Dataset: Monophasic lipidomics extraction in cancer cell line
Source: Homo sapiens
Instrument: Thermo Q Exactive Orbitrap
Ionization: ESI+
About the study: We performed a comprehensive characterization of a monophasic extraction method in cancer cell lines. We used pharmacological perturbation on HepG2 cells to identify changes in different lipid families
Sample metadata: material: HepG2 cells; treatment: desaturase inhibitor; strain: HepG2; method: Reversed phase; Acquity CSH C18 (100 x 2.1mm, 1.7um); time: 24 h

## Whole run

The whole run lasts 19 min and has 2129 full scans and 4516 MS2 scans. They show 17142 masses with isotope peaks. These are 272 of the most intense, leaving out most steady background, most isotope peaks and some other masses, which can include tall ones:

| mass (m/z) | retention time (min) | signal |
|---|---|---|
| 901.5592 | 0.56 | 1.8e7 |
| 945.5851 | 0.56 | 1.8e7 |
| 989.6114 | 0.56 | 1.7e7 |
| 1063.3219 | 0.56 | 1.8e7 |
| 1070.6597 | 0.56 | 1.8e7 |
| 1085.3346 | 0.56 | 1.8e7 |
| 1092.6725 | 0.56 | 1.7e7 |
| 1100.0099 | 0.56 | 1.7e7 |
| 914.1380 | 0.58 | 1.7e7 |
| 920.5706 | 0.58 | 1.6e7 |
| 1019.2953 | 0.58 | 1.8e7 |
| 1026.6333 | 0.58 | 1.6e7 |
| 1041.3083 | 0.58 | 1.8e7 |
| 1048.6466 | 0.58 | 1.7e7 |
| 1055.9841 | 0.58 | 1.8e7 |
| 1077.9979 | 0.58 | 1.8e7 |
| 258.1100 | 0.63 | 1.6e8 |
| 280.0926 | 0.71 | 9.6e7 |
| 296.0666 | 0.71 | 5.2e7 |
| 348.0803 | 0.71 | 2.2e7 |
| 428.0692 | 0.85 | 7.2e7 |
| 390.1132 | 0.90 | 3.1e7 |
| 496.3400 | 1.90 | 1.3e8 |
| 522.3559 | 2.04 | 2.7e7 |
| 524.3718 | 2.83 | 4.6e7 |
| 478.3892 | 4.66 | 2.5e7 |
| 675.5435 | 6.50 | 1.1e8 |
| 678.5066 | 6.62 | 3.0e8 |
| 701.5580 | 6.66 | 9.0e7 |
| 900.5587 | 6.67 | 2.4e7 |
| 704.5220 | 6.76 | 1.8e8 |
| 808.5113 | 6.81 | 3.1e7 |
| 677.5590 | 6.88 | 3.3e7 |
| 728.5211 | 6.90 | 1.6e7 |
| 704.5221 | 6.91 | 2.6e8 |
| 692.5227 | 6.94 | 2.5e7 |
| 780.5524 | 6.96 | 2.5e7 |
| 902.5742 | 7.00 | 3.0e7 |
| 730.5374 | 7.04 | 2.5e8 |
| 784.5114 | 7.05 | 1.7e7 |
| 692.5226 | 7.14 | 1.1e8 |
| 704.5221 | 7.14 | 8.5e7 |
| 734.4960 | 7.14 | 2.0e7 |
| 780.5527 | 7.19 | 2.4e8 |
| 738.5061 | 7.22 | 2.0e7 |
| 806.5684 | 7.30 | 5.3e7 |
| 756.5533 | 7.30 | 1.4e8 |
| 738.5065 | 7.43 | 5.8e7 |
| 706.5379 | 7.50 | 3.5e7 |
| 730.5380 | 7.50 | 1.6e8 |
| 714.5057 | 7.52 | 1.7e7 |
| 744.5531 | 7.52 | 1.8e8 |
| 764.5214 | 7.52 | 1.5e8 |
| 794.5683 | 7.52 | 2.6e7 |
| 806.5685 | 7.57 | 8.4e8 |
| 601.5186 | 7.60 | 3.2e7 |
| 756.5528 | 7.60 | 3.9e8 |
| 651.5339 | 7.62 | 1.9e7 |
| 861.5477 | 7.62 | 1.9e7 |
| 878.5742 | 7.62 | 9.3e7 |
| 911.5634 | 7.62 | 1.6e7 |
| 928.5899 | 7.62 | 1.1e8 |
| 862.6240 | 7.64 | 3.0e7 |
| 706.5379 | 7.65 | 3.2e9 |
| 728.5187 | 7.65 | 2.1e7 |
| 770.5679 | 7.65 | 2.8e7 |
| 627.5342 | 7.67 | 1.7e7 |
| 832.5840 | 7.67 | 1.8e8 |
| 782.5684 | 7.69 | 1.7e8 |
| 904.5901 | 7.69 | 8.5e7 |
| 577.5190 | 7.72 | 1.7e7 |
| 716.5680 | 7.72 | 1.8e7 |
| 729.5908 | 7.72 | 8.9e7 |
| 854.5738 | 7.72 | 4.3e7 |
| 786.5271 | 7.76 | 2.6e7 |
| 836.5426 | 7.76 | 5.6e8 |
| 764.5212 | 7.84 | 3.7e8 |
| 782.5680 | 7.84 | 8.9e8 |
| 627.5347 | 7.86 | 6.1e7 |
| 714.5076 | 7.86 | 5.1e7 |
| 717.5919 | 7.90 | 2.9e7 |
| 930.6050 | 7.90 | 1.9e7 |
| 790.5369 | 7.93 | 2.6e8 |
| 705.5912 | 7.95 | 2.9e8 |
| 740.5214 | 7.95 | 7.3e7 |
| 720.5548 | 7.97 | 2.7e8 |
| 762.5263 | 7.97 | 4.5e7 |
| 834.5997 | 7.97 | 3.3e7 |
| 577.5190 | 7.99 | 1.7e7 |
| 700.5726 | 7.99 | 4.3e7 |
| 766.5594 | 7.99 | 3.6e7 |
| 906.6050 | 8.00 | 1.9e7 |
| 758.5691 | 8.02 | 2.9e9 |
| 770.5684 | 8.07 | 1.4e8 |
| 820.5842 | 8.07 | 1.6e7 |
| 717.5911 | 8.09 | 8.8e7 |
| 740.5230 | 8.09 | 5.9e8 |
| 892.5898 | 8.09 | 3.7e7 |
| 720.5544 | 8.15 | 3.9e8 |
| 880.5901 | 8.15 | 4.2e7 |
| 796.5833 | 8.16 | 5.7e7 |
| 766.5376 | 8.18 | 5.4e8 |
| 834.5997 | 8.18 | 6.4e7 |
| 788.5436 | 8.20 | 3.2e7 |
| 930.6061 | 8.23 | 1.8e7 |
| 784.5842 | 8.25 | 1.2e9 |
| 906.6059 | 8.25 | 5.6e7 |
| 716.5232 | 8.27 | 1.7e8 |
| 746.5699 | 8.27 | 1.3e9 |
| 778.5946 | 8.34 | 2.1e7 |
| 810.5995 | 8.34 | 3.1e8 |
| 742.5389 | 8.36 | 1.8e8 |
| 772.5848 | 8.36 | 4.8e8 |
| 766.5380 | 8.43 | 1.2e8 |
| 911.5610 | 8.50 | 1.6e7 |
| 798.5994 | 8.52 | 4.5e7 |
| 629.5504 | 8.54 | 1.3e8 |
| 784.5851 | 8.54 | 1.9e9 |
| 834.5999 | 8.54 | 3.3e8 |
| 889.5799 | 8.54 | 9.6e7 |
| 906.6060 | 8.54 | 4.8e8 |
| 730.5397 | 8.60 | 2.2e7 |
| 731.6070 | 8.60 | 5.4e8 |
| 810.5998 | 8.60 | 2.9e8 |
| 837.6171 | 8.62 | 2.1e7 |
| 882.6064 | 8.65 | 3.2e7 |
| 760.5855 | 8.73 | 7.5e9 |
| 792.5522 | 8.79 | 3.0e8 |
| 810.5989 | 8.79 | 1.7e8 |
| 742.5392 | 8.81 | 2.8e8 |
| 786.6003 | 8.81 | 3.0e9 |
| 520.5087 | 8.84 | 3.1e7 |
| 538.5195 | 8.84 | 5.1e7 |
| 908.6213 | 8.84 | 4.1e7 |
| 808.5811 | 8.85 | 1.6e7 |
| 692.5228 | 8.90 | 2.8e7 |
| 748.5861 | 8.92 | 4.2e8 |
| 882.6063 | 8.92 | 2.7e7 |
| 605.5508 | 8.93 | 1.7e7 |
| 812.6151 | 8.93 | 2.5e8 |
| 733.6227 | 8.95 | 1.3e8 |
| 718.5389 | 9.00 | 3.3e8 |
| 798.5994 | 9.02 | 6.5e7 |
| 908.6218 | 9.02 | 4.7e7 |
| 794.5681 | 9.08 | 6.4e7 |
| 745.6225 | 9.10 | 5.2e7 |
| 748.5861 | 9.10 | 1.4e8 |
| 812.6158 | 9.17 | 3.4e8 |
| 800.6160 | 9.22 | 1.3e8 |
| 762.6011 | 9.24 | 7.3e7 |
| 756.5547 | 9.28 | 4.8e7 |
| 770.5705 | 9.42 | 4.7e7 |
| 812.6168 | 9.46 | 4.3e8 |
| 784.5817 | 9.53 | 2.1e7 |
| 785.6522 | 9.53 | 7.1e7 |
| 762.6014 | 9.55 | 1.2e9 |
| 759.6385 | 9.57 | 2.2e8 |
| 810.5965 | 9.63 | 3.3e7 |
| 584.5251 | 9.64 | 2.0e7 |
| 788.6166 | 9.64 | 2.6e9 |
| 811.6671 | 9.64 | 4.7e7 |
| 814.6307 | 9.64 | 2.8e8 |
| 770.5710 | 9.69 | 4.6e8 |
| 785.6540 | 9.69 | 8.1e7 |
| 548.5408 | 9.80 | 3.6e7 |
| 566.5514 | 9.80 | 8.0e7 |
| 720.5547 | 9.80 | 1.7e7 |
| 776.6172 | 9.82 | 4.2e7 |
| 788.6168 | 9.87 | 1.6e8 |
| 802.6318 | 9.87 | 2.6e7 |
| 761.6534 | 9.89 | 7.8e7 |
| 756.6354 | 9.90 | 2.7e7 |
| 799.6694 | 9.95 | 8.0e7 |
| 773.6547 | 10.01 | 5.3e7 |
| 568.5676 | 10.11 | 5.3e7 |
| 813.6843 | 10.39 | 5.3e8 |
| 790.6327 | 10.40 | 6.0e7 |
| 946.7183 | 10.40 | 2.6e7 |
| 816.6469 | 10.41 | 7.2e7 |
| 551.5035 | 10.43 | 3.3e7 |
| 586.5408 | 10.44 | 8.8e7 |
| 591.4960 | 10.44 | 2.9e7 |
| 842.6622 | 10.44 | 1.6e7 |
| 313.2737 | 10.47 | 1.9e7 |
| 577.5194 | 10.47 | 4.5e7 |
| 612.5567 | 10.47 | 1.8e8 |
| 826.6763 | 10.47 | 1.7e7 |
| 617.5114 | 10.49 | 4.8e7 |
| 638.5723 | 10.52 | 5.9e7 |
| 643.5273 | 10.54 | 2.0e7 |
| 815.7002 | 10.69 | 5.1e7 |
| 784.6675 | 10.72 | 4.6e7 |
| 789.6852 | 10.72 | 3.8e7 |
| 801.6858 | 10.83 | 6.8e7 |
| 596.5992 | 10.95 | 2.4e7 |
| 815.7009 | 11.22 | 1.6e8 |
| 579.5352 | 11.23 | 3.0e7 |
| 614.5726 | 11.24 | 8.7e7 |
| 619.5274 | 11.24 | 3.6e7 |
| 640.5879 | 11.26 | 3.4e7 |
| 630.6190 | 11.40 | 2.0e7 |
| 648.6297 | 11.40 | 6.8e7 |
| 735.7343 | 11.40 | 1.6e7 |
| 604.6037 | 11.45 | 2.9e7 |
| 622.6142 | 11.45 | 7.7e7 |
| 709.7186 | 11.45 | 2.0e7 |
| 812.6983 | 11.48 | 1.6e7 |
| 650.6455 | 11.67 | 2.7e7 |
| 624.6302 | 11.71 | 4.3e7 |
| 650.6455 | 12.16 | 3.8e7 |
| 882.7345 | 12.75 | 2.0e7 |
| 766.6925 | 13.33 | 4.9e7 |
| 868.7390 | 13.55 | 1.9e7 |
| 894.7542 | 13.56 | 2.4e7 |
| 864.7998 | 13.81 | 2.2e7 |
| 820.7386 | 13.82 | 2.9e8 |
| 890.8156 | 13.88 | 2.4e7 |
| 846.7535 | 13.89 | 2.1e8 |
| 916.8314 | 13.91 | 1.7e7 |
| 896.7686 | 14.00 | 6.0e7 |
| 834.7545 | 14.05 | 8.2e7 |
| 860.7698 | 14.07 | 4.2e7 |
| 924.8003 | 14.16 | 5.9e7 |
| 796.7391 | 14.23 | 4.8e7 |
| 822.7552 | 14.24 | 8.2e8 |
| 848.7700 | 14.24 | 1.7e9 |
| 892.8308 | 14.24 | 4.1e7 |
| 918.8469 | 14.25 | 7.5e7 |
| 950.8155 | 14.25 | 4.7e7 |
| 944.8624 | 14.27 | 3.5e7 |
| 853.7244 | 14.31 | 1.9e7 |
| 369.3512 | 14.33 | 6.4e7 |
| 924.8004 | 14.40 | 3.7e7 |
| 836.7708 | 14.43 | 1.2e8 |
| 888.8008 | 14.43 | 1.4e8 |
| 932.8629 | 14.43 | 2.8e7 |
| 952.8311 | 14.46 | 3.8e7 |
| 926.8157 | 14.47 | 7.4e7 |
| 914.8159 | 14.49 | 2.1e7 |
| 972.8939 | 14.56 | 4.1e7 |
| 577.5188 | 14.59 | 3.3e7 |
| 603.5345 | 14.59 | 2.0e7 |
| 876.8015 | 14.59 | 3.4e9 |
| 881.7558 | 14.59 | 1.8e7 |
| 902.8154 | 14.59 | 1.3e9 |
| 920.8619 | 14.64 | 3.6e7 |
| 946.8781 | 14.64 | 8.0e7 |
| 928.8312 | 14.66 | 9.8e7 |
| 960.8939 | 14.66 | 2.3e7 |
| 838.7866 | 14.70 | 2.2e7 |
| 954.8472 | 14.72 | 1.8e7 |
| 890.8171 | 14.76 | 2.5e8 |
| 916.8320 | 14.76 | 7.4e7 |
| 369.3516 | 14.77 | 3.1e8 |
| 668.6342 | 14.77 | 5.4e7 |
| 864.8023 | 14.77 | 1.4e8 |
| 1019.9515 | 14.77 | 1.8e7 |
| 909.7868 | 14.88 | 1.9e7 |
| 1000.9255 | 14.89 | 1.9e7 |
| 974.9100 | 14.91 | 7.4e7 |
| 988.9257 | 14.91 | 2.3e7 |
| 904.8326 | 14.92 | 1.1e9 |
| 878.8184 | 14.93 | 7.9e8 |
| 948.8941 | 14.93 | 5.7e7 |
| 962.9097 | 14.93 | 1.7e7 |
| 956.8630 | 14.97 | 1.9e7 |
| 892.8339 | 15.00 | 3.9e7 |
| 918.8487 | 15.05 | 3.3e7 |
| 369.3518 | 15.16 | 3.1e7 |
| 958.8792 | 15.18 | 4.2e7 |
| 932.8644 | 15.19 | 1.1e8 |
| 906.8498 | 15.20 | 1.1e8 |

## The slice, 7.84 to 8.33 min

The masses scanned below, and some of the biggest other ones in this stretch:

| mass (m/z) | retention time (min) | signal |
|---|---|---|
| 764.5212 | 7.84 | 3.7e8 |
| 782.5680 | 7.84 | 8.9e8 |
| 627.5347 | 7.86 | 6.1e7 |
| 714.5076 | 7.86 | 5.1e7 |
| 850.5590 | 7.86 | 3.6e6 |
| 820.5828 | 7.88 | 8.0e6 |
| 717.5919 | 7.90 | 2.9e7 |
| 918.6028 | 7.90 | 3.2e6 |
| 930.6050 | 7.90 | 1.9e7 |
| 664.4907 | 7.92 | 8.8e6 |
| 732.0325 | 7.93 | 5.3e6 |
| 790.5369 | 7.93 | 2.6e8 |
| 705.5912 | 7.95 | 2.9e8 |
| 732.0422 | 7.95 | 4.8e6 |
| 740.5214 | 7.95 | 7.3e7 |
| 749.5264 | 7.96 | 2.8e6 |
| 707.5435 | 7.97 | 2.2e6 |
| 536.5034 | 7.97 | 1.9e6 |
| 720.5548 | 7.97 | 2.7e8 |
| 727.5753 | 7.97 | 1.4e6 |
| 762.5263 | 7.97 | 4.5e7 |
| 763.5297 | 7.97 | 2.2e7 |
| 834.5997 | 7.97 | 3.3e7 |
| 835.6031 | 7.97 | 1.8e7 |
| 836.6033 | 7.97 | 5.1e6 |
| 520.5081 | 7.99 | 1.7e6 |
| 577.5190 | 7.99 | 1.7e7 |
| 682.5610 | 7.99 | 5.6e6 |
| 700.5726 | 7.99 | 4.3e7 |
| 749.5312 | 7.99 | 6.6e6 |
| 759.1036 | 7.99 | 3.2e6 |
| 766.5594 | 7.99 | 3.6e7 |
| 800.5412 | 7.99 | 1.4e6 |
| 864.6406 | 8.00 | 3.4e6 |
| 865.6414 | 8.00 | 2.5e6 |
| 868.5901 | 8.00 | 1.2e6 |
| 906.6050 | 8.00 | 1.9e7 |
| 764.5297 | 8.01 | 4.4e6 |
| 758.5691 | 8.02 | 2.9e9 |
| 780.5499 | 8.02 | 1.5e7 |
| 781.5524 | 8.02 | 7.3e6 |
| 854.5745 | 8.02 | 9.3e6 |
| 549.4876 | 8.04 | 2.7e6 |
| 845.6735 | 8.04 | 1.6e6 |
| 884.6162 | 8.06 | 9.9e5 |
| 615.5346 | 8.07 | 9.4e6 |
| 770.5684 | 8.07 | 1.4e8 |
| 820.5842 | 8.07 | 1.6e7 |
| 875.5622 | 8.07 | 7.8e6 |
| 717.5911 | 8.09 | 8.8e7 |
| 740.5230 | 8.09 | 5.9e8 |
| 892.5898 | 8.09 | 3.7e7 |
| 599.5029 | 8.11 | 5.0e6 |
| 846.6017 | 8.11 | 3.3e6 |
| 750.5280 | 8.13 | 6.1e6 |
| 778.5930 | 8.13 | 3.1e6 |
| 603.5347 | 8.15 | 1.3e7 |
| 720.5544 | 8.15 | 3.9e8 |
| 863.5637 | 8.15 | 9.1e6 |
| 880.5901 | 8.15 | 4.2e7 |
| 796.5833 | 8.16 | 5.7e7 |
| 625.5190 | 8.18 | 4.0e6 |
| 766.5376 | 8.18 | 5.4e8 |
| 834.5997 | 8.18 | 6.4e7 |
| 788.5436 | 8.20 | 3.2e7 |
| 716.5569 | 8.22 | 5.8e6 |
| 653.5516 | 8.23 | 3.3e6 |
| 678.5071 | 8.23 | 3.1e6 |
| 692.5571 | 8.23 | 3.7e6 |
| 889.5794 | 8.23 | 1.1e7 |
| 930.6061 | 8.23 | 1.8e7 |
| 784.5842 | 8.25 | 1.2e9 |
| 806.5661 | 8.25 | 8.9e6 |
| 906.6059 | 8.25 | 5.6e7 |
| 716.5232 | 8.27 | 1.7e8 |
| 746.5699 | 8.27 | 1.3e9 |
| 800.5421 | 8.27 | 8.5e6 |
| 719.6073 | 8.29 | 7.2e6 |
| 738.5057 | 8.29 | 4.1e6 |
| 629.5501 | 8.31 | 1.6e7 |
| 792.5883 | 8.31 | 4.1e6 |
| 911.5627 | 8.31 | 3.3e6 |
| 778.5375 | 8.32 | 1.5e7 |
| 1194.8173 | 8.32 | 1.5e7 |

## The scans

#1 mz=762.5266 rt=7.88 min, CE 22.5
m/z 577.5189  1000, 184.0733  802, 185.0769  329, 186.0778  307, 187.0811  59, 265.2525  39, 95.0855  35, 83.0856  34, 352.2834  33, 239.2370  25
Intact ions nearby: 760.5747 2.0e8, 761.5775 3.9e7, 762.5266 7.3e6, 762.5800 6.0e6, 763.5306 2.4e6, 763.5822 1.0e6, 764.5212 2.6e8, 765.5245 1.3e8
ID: PS 34:1, C40H76NO10P, [M+H]+; phosphatidylserine by its class-specific fragments. Only the total of carbons and double bonds is known.
Annotated peaks:
  m/z 577.5189 C37H69O4+

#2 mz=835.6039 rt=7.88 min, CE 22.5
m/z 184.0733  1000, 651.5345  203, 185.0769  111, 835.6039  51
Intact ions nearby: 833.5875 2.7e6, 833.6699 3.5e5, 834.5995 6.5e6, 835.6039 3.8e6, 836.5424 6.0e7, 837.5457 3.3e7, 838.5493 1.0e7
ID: Probably PC 40:6, C48H84NO8P, as [M+H]+. What was isolated is the M+1 isotope of that ion.

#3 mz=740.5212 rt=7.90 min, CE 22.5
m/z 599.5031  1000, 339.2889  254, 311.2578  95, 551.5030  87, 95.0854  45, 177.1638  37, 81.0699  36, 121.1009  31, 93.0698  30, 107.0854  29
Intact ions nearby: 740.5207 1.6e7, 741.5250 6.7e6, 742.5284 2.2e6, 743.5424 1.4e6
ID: phosphatidylethanolamine; PE 36:4; C41H74NO8P; [M+H]+. Sum composition; the individual chains are not resolved.
Annotated peaks:
  m/z 599.5031 C39H67O4+
  m/z 551.5030 C35H67O4+
  m/z 339.2889 C21H39O3+
  m/z 311.2578 C19H35O3+
  m/z 95.0854 C7H11+

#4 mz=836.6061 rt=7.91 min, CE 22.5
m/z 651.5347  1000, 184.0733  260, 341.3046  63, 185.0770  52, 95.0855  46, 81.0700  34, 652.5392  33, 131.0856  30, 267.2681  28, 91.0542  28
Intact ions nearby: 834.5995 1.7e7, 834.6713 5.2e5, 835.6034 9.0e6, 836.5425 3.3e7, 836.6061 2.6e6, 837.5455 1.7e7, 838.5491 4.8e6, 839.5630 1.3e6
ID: A weak lead: PC 40:6, C48H84NO8P, [M+H]+. What was isolated is the M+2 isotope of that ion. The spectrum may be mixed.

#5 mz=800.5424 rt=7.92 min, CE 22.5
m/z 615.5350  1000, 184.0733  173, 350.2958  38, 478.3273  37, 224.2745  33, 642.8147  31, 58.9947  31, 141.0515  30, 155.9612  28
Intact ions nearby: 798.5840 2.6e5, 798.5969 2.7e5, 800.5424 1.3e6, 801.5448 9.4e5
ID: Fragments are those of a phosphatidylserine. Mass fits PS 37:3, C43H78NO10P, as [M+H]+. Sum composition; the individual chains are not resolved.
Annotated peaks:
  m/z 615.5350 C40H71O4+

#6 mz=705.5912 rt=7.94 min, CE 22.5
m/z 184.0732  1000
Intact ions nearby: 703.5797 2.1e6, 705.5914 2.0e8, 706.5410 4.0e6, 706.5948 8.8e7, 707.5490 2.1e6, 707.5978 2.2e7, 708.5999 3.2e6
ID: The ion is C39H82N2O6P+. Likely class: Sphingolipids.
Annotated peaks:
  m/z 184.0732 C5H15NO4P+

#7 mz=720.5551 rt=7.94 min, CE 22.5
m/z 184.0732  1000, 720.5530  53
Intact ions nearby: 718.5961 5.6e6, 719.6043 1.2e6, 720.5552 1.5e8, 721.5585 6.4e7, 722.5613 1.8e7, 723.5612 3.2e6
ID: The ion is C39H79NO8P+. Likely class: Glycerophospholipids.
Annotated peaks:
  m/z 720.5530 C39H79NO8P+ precursor
  m/z 184.0732 C5H15NO4P+

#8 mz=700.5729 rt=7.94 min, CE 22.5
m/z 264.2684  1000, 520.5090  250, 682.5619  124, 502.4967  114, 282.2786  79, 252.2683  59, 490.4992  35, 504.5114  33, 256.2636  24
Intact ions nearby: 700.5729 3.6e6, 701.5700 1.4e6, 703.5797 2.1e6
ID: hexosylceramide; HexCer 18:1;O2/16:0; C40H77NO8; [M+H]+. Double-bond positions are not determined.
Annotated peaks:
  m/z 682.5619 C40H76NO7+ (H2O lost)
  m/z 520.5090 C34H66NO2+
  m/z 502.4967 C34H64NO+
  m/z 282.2786 C18H36NO+
  m/z 264.2684 C18H34N+
  m/z 252.2683 C17H34N+

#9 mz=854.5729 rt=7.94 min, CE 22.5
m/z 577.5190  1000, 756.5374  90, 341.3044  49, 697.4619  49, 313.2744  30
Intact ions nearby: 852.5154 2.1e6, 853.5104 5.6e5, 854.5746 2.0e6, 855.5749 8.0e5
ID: C43H85NO13P+; most likely C43H81O13P as [M+NH4]+. No structure assigned. Likely class: Glycerophospholipids.
Annotated peaks:
  m/z 756.5374 C38H79NO11P+ (C5H6O2 lost)
  m/z 697.4619 C35H70O11P+
  m/z 577.5190 C37H69O4+
  m/z 341.3044 C21H41O3+

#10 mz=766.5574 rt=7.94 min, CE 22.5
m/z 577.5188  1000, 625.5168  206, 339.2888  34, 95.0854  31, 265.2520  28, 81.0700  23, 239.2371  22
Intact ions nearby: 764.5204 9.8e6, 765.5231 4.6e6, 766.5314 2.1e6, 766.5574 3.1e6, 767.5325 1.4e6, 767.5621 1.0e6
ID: [M+NH4]+ of PG 34:1, C40H77O10P (rule-based lipid annotation). Sum composition; the individual chains are not resolved.
Annotated peaks:
  m/z 625.5168 C34H74O7P+
  m/z 577.5188 C37H69O4+

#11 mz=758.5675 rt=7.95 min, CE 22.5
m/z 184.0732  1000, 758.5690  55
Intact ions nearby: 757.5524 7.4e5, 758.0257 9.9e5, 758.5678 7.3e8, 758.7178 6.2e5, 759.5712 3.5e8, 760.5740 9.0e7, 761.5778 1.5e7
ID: C42H81NO8P+; most likely C42H80NO8P as [M+H]+. No structure assigned. Likely class: Glycerophospholipids.
Annotated peaks:
  m/z 758.5690 C42H81NO8P+ precursor
  m/z 184.0732 C5H15NO4P+

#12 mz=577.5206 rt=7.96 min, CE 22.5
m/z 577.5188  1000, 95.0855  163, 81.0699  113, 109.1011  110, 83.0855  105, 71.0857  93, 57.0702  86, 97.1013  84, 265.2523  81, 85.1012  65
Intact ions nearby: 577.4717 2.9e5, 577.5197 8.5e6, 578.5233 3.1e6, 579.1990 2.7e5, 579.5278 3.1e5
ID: The ion is C37H69O4+. Likely class: Glycerolipids.
Annotated peaks:
  m/z 577.5188 C37H69O4+ precursor
  m/z 265.2523 C18H33O+
  m/z 109.1011 C8H13+
  m/z 97.1013 C7H13+
  m/z 95.0855 C7H11+
  m/z 85.1012 C6H13+
  m/z 83.0855 C6H11+
  m/z 81.0699 C6H9+
  m/z 71.0857 C5H11+
  m/z 57.0702 C4H9+

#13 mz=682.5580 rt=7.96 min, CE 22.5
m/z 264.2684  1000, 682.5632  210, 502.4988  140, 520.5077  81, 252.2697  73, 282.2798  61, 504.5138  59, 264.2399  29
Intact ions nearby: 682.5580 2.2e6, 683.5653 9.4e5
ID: Comes out with scan 8, and the two masses fit one molecule, C40H77NO8, as [M+H]+ there and [M+H-H2O]+ here. Probably HexCer 34:1;O2, C40H77NO8, as [M+H-H2O]+.
Annotated peaks:
  m/z 682.5632 C40H76NO7+ precursor
  m/z 520.5077 C34H66NO2+
  m/z 504.5138 C34H66NO+
  m/z 502.4988 C34H64NO+
  m/z 282.2798 C18H36NO+
  m/z 264.2684 C18H34N+
  m/z 252.2697 C17H34N+

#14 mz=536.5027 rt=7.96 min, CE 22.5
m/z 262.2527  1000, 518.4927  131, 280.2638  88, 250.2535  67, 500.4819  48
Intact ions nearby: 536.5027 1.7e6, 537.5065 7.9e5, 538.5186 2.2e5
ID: A weak lead: Cer 34:2;O2, C34H65NO3, [M+H]+.
Annotated peaks:
  m/z 518.4927 C34H64NO2+ (H2O lost)
  m/z 500.4819 C34H62NO+ (2 H2O lost)
  m/z 280.2638 C18H34NO+
  m/z 262.2527 C18H32N+
  m/z 250.2535 C17H32N+

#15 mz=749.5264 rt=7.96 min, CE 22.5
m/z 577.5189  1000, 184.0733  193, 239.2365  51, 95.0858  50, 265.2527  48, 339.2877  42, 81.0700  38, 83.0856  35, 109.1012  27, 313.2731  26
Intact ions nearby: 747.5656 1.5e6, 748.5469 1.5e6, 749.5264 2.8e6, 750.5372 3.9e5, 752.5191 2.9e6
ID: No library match. Formula candidates: C49H69N2O4+, score 0.09. Low-mass fragments fit 95.0858 C7H11+.

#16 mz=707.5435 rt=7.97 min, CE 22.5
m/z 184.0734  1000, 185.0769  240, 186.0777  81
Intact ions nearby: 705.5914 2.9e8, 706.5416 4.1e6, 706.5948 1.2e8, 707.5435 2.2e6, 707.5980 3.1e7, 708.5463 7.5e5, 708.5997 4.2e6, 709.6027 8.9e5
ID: Probably PC 30:0, C38H76NO8P, as [M+H]+. What was isolated is the M+1 isotope of that ion. The spectrum may be mixed.

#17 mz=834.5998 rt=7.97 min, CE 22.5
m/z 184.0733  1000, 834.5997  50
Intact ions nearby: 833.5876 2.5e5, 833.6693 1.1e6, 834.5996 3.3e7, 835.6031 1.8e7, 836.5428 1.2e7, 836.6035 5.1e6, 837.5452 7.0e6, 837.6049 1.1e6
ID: C48H85NO8P+; most likely C48H84NO8P as [M+H]+. No structure assigned. Likely class: Glycerophospholipids.
Annotated peaks:
  m/z 834.5997 C48H85NO8P+ precursor
  m/z 184.0733 C5H15NO4P+

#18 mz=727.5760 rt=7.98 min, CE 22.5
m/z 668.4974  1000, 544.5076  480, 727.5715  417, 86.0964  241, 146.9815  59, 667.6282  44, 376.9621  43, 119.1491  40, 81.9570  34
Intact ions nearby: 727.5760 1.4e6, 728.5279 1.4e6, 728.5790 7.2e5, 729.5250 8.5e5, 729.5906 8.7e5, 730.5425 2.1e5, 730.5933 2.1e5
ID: C39H81N2NaO6P+; most likely C39H81N2O6P as [M+Na]+. No structure assigned. Likely class: Sphingolipids.
Annotated peaks:
  m/z 727.5715 C39H81N2NaO6P+ precursor
  m/z 668.4974 C36H72NNaO6P+ (C3H9N lost)
  m/z 146.9815 C2H5NaO4P+
  m/z 86.0964 C5H12N+

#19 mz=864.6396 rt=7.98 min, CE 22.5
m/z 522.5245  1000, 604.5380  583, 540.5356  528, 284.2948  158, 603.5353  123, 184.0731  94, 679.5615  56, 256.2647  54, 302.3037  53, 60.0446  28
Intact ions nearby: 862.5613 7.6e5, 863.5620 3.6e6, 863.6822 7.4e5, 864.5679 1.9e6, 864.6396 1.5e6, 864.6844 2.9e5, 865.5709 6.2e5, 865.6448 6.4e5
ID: C46H90NO13+; most likely C46H89NO13 as [M+H]+. No structure assigned. Likely class: Sphingolipids.
Annotated peaks:
  m/z 540.5356 C34H70NO3+
  m/z 522.5245 C34H68NO2+
  m/z 302.3037 C18H40NO2+
  m/z 284.2948 C18H38NO+
  m/z 256.2647 C16H34NO+

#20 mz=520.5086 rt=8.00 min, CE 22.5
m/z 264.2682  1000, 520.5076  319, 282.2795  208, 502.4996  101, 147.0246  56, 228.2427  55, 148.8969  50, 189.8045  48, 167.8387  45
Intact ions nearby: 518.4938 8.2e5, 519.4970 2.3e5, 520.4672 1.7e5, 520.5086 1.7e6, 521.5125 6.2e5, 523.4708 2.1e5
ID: Elutes with scan 8, whose fragments include this mass, so it may be a piece broken off in the ion source. Without that clue: The ion is C34H66NO2+. Likely class: Sphingolipids.
Annotated peaks:
  m/z 520.5076 C34H66NO2+ precursor
  m/z 502.4996 C34H64NO+ (H2O lost)
  m/z 282.2795 C18H36NO+
  m/z 264.2682 C18H34N+

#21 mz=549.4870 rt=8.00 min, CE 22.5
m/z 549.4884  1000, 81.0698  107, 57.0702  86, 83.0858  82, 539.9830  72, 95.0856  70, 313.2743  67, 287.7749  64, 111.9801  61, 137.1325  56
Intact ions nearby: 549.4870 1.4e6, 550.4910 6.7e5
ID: Tentative composition C35H65O4+. Likely class: Glycerolipids.
Annotated peaks:
  m/z 549.4884 C35H65O4+ precursor
  m/z 313.2743 C19H37O3+
  m/z 137.1325 C10H17+
  m/z 95.0856 C7H11+
  m/z 83.0858 C6H11+
  m/z 81.0698 C6H9+
  m/z 57.0702 C4H9+

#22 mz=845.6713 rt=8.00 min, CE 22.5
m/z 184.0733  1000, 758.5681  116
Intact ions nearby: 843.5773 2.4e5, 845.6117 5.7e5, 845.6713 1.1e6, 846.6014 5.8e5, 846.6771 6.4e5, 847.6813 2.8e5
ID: Tentative composition C47H94N2O8P+.
Annotated peaks:
  m/z 758.5681 C42H81NO8P+ (C5H13N lost)
  m/z 184.0733 C5H15NO4P+

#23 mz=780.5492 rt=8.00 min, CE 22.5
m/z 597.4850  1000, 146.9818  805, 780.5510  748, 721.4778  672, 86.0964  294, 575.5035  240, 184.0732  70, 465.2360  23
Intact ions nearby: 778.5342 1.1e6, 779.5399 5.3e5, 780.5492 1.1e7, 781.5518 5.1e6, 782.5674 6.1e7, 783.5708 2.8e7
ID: Elutes with scan 11, and together they fit one molecule, C42H80NO8P, as [M+H]+ there and [M+Na]+ here. The ion is then C42H80NNaO8P+.
Annotated peaks:
  m/z 780.5510 C42H80NNaO8P+ precursor
  m/z 721.4778 C39H71NaO8P+ (C3H9N lost)
  m/z 146.9818 C2H5NaO4P+
  m/z 86.0964 C5H12N+

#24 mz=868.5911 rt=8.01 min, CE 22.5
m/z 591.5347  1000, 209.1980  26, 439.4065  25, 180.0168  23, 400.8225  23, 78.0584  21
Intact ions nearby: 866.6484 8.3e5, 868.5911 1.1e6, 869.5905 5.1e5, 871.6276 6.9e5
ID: Level 3: PI 35:1 | C44H83O13P | [M+NH4]+. Only the total of carbons and double bonds is known.
Annotated peaks:
  m/z 591.5347 C38H71O4+

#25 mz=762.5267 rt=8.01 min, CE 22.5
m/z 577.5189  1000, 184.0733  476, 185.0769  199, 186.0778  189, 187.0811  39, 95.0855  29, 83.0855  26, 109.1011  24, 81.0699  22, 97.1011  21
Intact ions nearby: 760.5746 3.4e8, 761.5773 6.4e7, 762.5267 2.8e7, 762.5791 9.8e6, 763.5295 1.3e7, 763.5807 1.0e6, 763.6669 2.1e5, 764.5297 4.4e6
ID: phosphatidylserine; PS 34:1; C40H76NO10P; [M+H]+.
Annotated peaks:
  m/z 577.5189 C37H69O4+

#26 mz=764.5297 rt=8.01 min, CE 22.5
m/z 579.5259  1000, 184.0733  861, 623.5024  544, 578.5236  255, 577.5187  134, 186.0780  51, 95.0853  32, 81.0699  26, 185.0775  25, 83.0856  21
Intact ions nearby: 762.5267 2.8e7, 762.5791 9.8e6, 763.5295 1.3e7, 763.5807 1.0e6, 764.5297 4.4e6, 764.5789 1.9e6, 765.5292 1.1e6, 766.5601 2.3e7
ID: A weak lead: PS 34:1, C40H76NO10P, [M+H]+. What was isolated is the M+2 isotope of that ion.

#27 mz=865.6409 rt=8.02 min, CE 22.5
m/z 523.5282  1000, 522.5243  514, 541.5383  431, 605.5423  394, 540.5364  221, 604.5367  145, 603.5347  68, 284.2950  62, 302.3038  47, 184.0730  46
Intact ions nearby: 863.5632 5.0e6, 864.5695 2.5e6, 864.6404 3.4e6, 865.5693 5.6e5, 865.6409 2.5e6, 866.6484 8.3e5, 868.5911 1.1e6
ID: The ion is C46H90NO13+. What was isolated is the M+1 isotope of that ion.

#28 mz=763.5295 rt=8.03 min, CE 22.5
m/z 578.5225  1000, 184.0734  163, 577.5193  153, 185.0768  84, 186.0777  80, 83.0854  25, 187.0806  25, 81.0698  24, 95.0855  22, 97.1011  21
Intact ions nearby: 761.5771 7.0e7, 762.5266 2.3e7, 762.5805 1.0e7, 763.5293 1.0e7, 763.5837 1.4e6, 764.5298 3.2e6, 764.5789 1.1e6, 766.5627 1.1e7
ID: The ion is C40H77NO10P+. What was isolated is the M+1 isotope of that ion.

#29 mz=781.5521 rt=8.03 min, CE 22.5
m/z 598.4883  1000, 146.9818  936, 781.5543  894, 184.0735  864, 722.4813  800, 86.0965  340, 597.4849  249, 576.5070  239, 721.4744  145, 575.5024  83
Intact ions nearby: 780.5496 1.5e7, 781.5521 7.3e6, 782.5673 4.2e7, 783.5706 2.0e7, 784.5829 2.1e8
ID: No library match. No formula scored well. Neutral losses: C3H9N to 722.4813. Low-mass fragments fit 86.0965 C5H12N+.

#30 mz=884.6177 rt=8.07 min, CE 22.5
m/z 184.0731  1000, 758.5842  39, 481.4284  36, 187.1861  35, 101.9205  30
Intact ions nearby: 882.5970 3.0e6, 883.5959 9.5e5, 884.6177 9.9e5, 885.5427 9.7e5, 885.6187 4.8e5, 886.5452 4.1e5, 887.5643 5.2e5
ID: phosphatidylcholine; PC 44:9; C52H86NO8P; [M+H]+. Only the total of carbons and double bonds is known.
Annotated peaks:
  m/z 184.0731 C5H15NO4P+

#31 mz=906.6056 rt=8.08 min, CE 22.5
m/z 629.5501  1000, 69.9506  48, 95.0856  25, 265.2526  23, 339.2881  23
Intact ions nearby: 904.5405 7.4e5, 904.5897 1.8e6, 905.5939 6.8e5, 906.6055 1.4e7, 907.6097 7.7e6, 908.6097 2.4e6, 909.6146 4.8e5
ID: [M+NH4]+ of PI 38:3, C47H85O13P (rule-based lipid annotation).
Annotated peaks:
  m/z 629.5501 C41H73O4+

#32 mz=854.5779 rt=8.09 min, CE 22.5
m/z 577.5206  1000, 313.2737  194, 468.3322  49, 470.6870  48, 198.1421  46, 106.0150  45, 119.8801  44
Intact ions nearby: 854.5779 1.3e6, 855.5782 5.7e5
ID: Level 3: PI 34:1 | C43H81O13P | [M+NH4]+. Sum composition; the individual chains are not resolved.
Annotated peaks:
  m/z 577.5206 C37H69O4+
  m/z 468.3322 C26H46NO6+
  m/z 313.2737 C19H37O3+

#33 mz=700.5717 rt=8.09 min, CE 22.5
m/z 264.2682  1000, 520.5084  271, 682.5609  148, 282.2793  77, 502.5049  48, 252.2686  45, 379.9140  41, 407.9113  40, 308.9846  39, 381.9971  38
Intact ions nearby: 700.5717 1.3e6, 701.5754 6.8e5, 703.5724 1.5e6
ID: The fragments point to hexosylceramide: HexCer 18:1;O2/16:0, C40H77NO8, [M+H]+.
Annotated peaks:
  m/z 682.5609 C40H76NO7+ (H2O lost)
  m/z 520.5084 C34H66NO2+
  m/z 282.2793 C18H36NO+
  m/z 264.2682 C18H34N+
  m/z 252.2686 C17H34N+

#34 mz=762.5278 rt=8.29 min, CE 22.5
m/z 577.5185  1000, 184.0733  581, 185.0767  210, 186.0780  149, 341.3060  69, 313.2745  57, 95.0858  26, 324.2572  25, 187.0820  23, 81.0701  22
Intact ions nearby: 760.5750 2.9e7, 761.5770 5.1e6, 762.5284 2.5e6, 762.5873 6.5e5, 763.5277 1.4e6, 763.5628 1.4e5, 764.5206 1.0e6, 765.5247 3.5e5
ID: phosphatidylserine; PS 34:1; C40H76NO10P; [M+H]+. Sum composition; the individual chains are not resolved.
Annotated peaks:
  m/z 577.5185 C37H69O4+
  m/z 341.3060 C21H41O3+
  m/z 313.2745 C19H37O3+

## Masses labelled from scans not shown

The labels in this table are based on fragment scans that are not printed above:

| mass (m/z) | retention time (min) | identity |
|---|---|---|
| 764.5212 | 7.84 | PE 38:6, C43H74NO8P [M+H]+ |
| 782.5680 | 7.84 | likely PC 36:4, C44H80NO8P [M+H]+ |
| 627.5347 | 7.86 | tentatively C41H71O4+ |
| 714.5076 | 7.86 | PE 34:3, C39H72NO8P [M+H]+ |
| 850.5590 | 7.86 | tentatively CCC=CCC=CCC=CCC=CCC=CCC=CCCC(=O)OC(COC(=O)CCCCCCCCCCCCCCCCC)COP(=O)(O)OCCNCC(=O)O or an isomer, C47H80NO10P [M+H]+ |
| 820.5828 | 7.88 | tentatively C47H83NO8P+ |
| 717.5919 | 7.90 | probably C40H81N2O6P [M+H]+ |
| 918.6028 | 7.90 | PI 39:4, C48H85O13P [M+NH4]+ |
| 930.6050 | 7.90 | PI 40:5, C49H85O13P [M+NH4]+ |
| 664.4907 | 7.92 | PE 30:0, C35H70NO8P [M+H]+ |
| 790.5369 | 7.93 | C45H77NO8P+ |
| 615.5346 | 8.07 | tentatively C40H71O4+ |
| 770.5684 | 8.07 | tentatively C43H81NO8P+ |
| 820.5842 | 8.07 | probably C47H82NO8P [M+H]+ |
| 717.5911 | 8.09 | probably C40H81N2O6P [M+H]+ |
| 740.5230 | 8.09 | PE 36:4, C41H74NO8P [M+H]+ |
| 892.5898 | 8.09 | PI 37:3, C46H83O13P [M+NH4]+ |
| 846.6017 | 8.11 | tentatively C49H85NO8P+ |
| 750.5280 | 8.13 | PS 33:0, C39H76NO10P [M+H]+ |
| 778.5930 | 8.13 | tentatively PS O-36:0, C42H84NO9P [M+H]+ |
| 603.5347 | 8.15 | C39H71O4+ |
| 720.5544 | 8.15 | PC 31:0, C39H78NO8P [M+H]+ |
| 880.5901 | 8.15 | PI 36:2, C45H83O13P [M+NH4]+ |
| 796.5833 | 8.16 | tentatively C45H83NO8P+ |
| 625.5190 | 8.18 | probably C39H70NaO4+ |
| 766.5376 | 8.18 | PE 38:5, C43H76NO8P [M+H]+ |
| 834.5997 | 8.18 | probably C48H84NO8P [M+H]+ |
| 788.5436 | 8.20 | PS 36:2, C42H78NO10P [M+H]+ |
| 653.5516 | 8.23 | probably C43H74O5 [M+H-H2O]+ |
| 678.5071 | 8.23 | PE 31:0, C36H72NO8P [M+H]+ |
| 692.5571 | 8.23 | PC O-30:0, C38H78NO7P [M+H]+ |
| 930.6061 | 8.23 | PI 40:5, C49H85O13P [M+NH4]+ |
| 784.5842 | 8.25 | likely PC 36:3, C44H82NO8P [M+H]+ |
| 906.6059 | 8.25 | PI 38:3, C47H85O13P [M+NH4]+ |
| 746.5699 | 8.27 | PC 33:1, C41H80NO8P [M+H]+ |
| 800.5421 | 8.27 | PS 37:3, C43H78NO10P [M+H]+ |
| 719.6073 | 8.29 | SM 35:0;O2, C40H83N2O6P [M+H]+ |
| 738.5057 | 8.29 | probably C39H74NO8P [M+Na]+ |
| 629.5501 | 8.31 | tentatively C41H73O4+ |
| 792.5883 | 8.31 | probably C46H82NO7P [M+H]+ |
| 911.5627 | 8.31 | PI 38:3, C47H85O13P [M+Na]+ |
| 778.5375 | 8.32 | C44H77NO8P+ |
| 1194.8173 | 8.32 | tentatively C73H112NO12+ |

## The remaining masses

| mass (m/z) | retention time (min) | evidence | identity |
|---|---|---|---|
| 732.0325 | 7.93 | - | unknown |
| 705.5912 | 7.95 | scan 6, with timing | probably [M+H]+ of the molecule that gives 727.5753 (C39H81N2O6P) |
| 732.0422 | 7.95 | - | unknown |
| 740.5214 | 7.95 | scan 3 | PE 36:4, C41H74NO8P [M+H]+ |
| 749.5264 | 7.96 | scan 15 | unknown |
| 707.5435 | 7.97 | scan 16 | perhaps an isotope peak of C38H77NO8P+ |
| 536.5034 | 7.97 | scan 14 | tentatively Cer 34:2;O2, C34H65NO3 [M+H]+ |
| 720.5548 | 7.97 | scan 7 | C39H79NO8P+ |
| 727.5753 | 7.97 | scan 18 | probably C39H81N2O6P [M+Na]+ |
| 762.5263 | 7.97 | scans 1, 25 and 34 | PS 34:1, C40H76NO10P [M+H]+ |
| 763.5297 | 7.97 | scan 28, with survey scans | probably an isotope peak of 762.5263 |
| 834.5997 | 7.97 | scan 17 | probably C48H84NO8P [M+H]+ |
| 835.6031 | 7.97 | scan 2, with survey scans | probably an isotope peak of 834.5997 |
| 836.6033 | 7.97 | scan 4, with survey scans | probably an isotope peak of 834.5997 |
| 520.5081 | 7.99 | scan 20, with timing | C34H66NO2+, probably an in-source fragment of the molecule that gives 700.5726 (HexCer 18:1;O2/16:0) |
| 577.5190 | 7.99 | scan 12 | C37H69O4+ |
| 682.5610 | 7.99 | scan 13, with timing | probably [M+H-H2O]+ of the molecule that gives 700.5726 (HexCer 18:1;O2/16:0) |
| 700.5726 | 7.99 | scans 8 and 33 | HexCer 18:1;O2/16:0, C40H77NO8 [M+H]+ |
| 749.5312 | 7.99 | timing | probably [M+H]+ of the molecule that gives 766.5594 (PG 34:1 or its isomer BMP) |
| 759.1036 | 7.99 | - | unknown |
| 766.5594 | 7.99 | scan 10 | PG 34:1 or its isomer BMP, C40H77O10P [M+NH4]+ |
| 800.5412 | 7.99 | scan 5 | PS 37:3, C43H78NO10P [M+H]+ |
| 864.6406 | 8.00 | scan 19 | probably C46H89NO13 [M+H]+ |
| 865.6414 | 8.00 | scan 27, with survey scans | probably an isotope peak of 864.6406 |
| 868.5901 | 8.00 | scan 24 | PI 35:1, C44H83O13P [M+NH4]+ |
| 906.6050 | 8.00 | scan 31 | PI 38:3, C47H85O13P [M+NH4]+ |
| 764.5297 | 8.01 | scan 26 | perhaps an isotope peak of C40H77NO10P+ |
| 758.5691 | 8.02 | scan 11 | probably C42H80NO8P [M+H]+ |
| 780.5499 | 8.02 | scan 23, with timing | probably [M+Na]+ of the molecule that gives 758.5691 (C42H80NO8P) |
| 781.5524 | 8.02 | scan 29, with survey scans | probably an isotope peak of 780.5499 |
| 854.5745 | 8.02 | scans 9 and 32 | PI 34:1, C43H81O13P [M+NH4]+ |
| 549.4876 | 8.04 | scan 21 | tentatively C35H65O4+ |
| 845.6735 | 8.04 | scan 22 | tentatively C47H94N2O8P+ |
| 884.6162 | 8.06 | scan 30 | PC 44:9, C52H86NO8P [M+H]+ |
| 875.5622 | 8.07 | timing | probably [M+H]+ of the molecule that gives 892.5898 (PI 37:3) |
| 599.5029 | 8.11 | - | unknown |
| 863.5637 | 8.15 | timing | probably [M+H]+ of the molecule that gives 880.5901 (PI 36:2) |
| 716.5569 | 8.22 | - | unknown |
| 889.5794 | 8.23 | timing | probably [M+H]+ of the molecule that gives 906.6059 (PI 38:3) |
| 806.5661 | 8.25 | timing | probably [M+Na]+ of the molecule that gives 784.5842 (likely PC 36:3) |
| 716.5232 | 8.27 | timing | probably [M+H]+ of the molecule that gives 738.5057 (C39H74NO8P) |

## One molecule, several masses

- At 7.97 min, 2 masses probably come from one molecule, C39H81N2O6P: 727.5753 [M+Na]+ and 705.5912 [M+H]+.
- At 7.99 min, 3 masses probably come from one molecule, HexCer 18:1;O2/16:0 (C40H77NO8): 700.5726 [M+H]+, 682.5610 [M+H-H2O]+ and 520.5081 fragment.
- At 7.99 min, 2 masses probably come from one molecule, PG 34:1 or its isomer BMP (C40H77O10P): 766.5594 [M+NH4]+ and 749.5312 [M+H]+.
- At 8.02 min, 2 masses probably come from one molecule, C42H80NO8P: 758.5691 [M+H]+ and 780.5499 [M+Na]+.
- At 8.09 min, 2 masses probably come from one molecule, PI 37:3 (C46H83O13P): 892.5898 [M+NH4]+ and 875.5622 [M+H]+.
- At 8.15 min, 2 masses probably come from one molecule, PI 36:2 (C45H83O13P): 880.5901 [M+NH4]+ and 863.5637 [M+H]+.
- At 8.25 min, 2 masses probably come from one molecule, likely PC 36:3 (C44H82NO8P): 784.5842 [M+H]+ and 806.5661 [M+Na]+.
- At 8.25 min, 2 masses probably come from one molecule, PI 38:3 (C47H85O13P): 906.6059 [M+NH4]+ and 889.5794 [M+H]+.
- At 8.29 min, 2 masses probably come from one molecule, C39H74NO8P: 738.5057 [M+Na]+ and 716.5232 [M+H]+.